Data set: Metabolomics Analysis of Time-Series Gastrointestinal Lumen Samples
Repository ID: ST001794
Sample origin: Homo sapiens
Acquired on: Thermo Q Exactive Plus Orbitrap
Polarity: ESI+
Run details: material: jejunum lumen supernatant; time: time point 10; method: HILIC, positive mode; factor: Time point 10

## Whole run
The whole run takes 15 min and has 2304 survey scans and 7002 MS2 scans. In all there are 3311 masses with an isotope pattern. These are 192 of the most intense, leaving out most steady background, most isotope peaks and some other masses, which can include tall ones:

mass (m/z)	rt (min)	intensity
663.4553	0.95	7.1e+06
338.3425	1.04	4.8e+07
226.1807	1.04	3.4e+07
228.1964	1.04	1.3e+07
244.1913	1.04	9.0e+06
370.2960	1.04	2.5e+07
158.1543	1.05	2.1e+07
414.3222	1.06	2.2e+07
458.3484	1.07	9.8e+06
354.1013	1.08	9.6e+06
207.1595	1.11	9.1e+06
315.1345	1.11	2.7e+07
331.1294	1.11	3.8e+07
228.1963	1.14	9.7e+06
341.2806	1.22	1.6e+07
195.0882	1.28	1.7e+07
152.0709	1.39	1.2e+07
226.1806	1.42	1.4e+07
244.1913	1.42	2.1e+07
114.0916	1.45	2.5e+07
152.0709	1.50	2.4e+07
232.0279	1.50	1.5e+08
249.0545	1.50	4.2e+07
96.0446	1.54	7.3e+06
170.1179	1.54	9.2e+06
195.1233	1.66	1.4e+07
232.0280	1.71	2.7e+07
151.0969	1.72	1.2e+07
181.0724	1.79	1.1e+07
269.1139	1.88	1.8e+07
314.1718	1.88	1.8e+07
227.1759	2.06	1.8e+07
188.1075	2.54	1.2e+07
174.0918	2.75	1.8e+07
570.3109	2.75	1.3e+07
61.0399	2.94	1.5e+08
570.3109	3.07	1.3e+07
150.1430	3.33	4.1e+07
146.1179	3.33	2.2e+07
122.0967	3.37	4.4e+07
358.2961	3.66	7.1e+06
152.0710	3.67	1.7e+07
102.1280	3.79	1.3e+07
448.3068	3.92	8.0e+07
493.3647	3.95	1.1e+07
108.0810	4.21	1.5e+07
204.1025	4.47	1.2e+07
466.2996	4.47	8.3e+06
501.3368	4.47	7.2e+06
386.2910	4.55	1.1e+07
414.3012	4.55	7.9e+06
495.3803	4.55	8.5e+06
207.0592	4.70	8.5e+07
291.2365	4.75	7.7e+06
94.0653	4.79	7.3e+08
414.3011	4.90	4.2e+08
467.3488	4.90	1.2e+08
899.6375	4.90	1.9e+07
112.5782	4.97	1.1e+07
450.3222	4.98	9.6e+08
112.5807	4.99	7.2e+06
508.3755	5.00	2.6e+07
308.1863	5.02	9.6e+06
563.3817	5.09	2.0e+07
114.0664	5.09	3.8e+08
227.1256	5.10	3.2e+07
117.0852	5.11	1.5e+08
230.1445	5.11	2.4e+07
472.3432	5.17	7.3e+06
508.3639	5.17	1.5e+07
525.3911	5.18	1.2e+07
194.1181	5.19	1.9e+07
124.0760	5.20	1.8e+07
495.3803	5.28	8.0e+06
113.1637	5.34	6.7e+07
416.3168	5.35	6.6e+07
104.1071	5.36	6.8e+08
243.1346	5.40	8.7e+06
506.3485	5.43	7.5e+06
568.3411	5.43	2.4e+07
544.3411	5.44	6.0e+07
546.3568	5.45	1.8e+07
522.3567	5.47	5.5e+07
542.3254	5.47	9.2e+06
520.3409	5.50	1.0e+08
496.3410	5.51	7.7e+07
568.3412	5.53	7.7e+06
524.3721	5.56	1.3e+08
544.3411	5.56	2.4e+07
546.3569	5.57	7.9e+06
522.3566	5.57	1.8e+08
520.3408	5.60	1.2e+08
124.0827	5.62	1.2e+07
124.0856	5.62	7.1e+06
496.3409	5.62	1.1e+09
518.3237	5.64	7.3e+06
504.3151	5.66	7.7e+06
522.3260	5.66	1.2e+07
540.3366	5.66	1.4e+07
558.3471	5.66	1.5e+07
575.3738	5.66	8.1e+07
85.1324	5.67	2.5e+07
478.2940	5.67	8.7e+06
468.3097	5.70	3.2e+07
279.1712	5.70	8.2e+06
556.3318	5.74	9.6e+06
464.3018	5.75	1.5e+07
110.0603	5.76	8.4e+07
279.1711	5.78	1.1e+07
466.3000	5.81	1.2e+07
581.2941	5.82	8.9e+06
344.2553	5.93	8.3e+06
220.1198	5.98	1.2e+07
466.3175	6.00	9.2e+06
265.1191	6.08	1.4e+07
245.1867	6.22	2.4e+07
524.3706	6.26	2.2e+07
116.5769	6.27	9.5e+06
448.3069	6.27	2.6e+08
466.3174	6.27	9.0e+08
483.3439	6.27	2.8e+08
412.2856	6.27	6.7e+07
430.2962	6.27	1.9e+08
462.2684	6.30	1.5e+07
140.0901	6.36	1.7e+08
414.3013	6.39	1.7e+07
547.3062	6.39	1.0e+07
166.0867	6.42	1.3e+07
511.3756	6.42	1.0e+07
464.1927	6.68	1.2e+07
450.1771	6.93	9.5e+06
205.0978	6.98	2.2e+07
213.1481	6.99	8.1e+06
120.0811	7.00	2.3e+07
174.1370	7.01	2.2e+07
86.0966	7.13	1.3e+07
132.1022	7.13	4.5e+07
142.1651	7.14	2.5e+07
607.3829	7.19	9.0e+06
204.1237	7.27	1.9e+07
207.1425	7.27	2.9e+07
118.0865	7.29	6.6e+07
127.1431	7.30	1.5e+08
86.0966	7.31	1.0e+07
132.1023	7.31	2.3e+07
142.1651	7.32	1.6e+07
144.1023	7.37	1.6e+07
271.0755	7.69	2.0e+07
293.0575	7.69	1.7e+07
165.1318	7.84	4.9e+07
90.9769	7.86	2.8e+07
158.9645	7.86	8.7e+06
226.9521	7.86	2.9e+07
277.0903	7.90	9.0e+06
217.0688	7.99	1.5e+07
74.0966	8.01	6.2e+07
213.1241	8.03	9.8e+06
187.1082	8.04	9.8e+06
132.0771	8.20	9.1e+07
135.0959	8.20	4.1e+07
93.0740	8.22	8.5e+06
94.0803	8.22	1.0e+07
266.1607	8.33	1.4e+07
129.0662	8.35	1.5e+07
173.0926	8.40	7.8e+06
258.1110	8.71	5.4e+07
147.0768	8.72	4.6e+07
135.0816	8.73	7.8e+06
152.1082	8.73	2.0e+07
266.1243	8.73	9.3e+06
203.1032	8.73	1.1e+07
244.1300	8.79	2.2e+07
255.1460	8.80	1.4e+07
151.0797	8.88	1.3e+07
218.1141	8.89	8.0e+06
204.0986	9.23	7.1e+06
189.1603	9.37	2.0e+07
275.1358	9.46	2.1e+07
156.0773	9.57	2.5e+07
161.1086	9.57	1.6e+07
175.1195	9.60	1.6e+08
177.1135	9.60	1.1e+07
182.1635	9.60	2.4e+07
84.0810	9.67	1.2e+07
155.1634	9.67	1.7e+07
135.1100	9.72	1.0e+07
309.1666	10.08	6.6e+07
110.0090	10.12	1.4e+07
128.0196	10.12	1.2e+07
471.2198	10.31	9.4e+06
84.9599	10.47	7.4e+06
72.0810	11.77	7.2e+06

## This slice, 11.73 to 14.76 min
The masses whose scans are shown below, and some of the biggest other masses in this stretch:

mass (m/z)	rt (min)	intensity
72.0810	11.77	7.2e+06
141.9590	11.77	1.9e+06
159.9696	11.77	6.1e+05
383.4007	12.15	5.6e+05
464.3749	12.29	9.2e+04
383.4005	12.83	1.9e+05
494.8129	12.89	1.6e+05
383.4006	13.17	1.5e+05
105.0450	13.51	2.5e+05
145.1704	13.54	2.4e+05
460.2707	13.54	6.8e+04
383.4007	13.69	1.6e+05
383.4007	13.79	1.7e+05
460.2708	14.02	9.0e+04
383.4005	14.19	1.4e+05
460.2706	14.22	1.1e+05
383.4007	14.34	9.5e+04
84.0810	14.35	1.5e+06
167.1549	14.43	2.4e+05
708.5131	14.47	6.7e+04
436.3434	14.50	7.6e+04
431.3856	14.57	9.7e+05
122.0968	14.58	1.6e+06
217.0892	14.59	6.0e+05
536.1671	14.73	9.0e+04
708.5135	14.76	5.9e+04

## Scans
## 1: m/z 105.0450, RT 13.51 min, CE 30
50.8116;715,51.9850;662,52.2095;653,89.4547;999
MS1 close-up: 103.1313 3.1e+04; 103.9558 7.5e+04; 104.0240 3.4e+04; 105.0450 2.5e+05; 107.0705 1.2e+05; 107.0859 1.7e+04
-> Tentative composition C6H5N2+. Possibly formed in the source. Much of the strong signal is not assigned to this ion.

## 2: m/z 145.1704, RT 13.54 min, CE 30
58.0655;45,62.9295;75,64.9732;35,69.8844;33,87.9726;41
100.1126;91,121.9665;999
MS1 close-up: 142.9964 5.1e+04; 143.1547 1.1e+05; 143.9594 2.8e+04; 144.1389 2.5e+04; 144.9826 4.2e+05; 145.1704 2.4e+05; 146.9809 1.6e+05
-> Tentative composition C8H21N2+. Much of the strong signal is not assigned to this ion. The spectrum may be mixed.

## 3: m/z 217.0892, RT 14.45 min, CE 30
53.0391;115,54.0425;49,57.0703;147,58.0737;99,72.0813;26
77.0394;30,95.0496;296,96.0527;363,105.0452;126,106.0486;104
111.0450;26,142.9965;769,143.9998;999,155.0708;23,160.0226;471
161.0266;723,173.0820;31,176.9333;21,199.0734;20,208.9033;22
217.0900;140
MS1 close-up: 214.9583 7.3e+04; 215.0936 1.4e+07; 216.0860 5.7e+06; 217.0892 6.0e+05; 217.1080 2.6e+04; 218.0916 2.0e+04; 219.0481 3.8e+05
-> Reads as magnesium adduct ion (MgC4H16N3O4Na+). Estimated probability 0.55.

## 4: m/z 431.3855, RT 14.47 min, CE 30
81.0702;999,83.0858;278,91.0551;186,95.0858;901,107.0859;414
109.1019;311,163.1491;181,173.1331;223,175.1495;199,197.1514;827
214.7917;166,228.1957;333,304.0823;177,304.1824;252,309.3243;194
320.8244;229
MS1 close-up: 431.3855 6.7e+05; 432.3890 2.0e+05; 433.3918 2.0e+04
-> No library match. Formula: undetermined. Small ions: 109.1019 C8H13+, 107.0859 C8H11+, 95.0858 C7H11+, 83.0858 C6H11+, 81.0702 C6H9+.

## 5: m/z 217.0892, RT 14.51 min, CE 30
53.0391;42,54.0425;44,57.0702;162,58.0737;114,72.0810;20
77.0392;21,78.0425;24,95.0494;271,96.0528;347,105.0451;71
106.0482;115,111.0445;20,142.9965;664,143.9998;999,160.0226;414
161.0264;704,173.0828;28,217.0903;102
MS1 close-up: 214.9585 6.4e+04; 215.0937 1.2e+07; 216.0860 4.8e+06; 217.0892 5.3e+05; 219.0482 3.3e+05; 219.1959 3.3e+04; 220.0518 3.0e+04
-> Reads as magnesium adduct ion (MgC4H16N3O4Na+). Estimated probability 0.55.

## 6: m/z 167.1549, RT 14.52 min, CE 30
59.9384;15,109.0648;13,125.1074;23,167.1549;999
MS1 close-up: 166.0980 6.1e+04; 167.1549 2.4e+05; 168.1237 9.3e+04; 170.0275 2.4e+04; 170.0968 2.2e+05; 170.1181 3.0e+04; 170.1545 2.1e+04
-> Tentative composition C10H19N2+.

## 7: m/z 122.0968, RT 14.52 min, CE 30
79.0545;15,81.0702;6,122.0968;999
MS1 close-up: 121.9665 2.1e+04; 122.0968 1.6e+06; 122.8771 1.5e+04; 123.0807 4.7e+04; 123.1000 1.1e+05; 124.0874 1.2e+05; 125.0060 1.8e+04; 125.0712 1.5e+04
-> Composition C8H12N+; not identified further. This scan alone may not settle the call. Estimated probability 0.98.

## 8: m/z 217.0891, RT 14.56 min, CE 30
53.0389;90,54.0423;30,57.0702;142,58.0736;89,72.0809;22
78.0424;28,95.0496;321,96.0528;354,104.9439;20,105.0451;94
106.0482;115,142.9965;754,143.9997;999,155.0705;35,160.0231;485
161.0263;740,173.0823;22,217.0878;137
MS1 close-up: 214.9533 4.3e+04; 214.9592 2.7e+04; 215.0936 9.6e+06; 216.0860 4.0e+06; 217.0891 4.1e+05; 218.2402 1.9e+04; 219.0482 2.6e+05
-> Reads as magnesium adduct ion (MgC4H16N3O4Na+). Estimated probability 0.55.

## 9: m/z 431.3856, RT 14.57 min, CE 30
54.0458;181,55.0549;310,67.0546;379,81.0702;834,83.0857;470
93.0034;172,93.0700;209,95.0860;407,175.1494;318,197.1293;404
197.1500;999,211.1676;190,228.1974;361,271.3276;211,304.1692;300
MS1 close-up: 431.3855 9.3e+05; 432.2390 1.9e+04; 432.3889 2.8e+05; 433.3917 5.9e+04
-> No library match. Formula: undetermined. Small ions: 95.0860 C7H11+, 83.0857 C6H11+, 81.0702 C6H9+, 67.0546 C5H7+, 55.0549 C4H7+.

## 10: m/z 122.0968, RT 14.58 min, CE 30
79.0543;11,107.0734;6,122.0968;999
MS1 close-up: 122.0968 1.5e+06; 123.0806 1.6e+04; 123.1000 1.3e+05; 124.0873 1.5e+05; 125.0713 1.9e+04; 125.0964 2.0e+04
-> C8H12N+; most likely C8H11N as [M+H]+. No structure assigned. This scan alone may not settle the call. Estimated probability 0.83.
Ranked candidates for C8H11N [M+H]+:
- 2,4,6-Trimethylpyridine, Cc1cc(C)nc(C)c1: 0.37
- 2,6-Xylidine, Cc1cccc(C)c1N: 0.04
- other: 0.59

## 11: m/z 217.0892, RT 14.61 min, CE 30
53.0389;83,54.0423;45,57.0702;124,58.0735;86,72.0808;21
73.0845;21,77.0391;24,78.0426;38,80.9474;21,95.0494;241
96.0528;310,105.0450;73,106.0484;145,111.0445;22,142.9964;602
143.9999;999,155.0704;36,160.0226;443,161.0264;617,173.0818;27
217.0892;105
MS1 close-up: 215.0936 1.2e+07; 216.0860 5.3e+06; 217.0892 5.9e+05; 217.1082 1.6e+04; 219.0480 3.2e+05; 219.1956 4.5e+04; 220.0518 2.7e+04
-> Reads as magnesium adduct ion (MgC4H16N3O4Na+). Estimated probability 0.55.

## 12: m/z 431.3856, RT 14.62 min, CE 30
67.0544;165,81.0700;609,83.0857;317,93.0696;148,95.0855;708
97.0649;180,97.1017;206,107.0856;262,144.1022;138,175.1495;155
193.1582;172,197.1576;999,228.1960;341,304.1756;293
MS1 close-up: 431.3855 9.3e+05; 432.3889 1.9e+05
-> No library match. Formula: undetermined. Small ions: 107.0856 C8H11+, 97.1017 C7H13+, 95.0855 C7H11+, 83.0857 C6H11+, 81.0700 C6H9+.

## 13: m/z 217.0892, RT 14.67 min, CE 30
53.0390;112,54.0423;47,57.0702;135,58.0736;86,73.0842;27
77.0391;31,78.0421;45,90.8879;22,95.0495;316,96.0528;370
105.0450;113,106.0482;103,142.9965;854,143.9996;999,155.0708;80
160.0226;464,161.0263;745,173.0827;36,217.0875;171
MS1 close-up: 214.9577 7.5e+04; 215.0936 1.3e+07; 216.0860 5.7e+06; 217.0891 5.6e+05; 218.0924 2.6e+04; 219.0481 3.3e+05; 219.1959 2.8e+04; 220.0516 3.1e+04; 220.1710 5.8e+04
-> Reads as magnesium adduct ion (MgC4H16N3O4Na+). Estimated probability 0.55.

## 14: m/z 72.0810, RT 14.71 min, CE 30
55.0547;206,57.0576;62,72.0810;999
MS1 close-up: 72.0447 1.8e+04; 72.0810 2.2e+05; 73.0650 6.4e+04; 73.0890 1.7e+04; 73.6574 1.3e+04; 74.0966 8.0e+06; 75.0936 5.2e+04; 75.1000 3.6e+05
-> Composition C4H10N+; not identified further. Estimated probability 1.00.

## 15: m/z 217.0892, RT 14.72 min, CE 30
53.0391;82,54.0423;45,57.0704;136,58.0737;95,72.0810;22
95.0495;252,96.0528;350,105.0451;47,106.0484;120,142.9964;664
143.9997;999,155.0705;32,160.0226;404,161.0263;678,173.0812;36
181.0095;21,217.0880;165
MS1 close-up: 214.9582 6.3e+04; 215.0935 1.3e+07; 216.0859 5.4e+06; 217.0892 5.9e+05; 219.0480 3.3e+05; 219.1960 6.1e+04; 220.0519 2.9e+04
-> Reads as magnesium adduct ion (MgC4H16N3O4Na+). Estimated probability 0.55.

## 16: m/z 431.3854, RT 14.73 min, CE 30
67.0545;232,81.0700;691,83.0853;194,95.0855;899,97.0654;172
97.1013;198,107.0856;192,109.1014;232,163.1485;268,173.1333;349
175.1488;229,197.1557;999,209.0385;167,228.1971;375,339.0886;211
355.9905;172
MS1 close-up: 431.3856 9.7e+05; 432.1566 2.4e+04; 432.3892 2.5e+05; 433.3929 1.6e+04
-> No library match. Formula: undetermined. Small ions: 173.1333 C13H17+, 163.1485 C12H19+, 109.1014 C8H13+, 95.0855 C7H11+, 81.0700 C6H9+.

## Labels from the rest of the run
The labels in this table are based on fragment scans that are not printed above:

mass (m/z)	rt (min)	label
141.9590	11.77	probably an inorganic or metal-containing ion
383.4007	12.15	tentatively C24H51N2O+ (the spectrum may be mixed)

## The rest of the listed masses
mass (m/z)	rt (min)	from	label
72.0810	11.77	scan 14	C4H10N+
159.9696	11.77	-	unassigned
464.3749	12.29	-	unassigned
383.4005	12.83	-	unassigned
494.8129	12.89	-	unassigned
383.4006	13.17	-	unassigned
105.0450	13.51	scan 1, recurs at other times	tentatively C6H5N2+ (the spectrum may be mixed) (perhaps background, or a peak's tail)
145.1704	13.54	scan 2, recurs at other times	tentatively C8H21N2+ (the spectrum may be mixed) (perhaps background, or a peak's tail)
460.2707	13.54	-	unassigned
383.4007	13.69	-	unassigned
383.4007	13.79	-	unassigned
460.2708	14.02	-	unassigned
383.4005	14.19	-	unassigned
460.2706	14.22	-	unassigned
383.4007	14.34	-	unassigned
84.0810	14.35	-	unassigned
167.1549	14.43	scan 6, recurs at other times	tentatively C10H19N2+ (perhaps background, or a peak's tail)
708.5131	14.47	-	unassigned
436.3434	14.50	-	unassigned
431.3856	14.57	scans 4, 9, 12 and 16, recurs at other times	unassigned (perhaps background, or a peak's tail)
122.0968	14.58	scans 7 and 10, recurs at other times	probably C8H11N [M+H]+ (perhaps background, or a peak's tail)
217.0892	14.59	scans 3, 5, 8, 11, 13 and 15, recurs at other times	probably a magnesium adduct ion (perhaps background, or a peak's tail)
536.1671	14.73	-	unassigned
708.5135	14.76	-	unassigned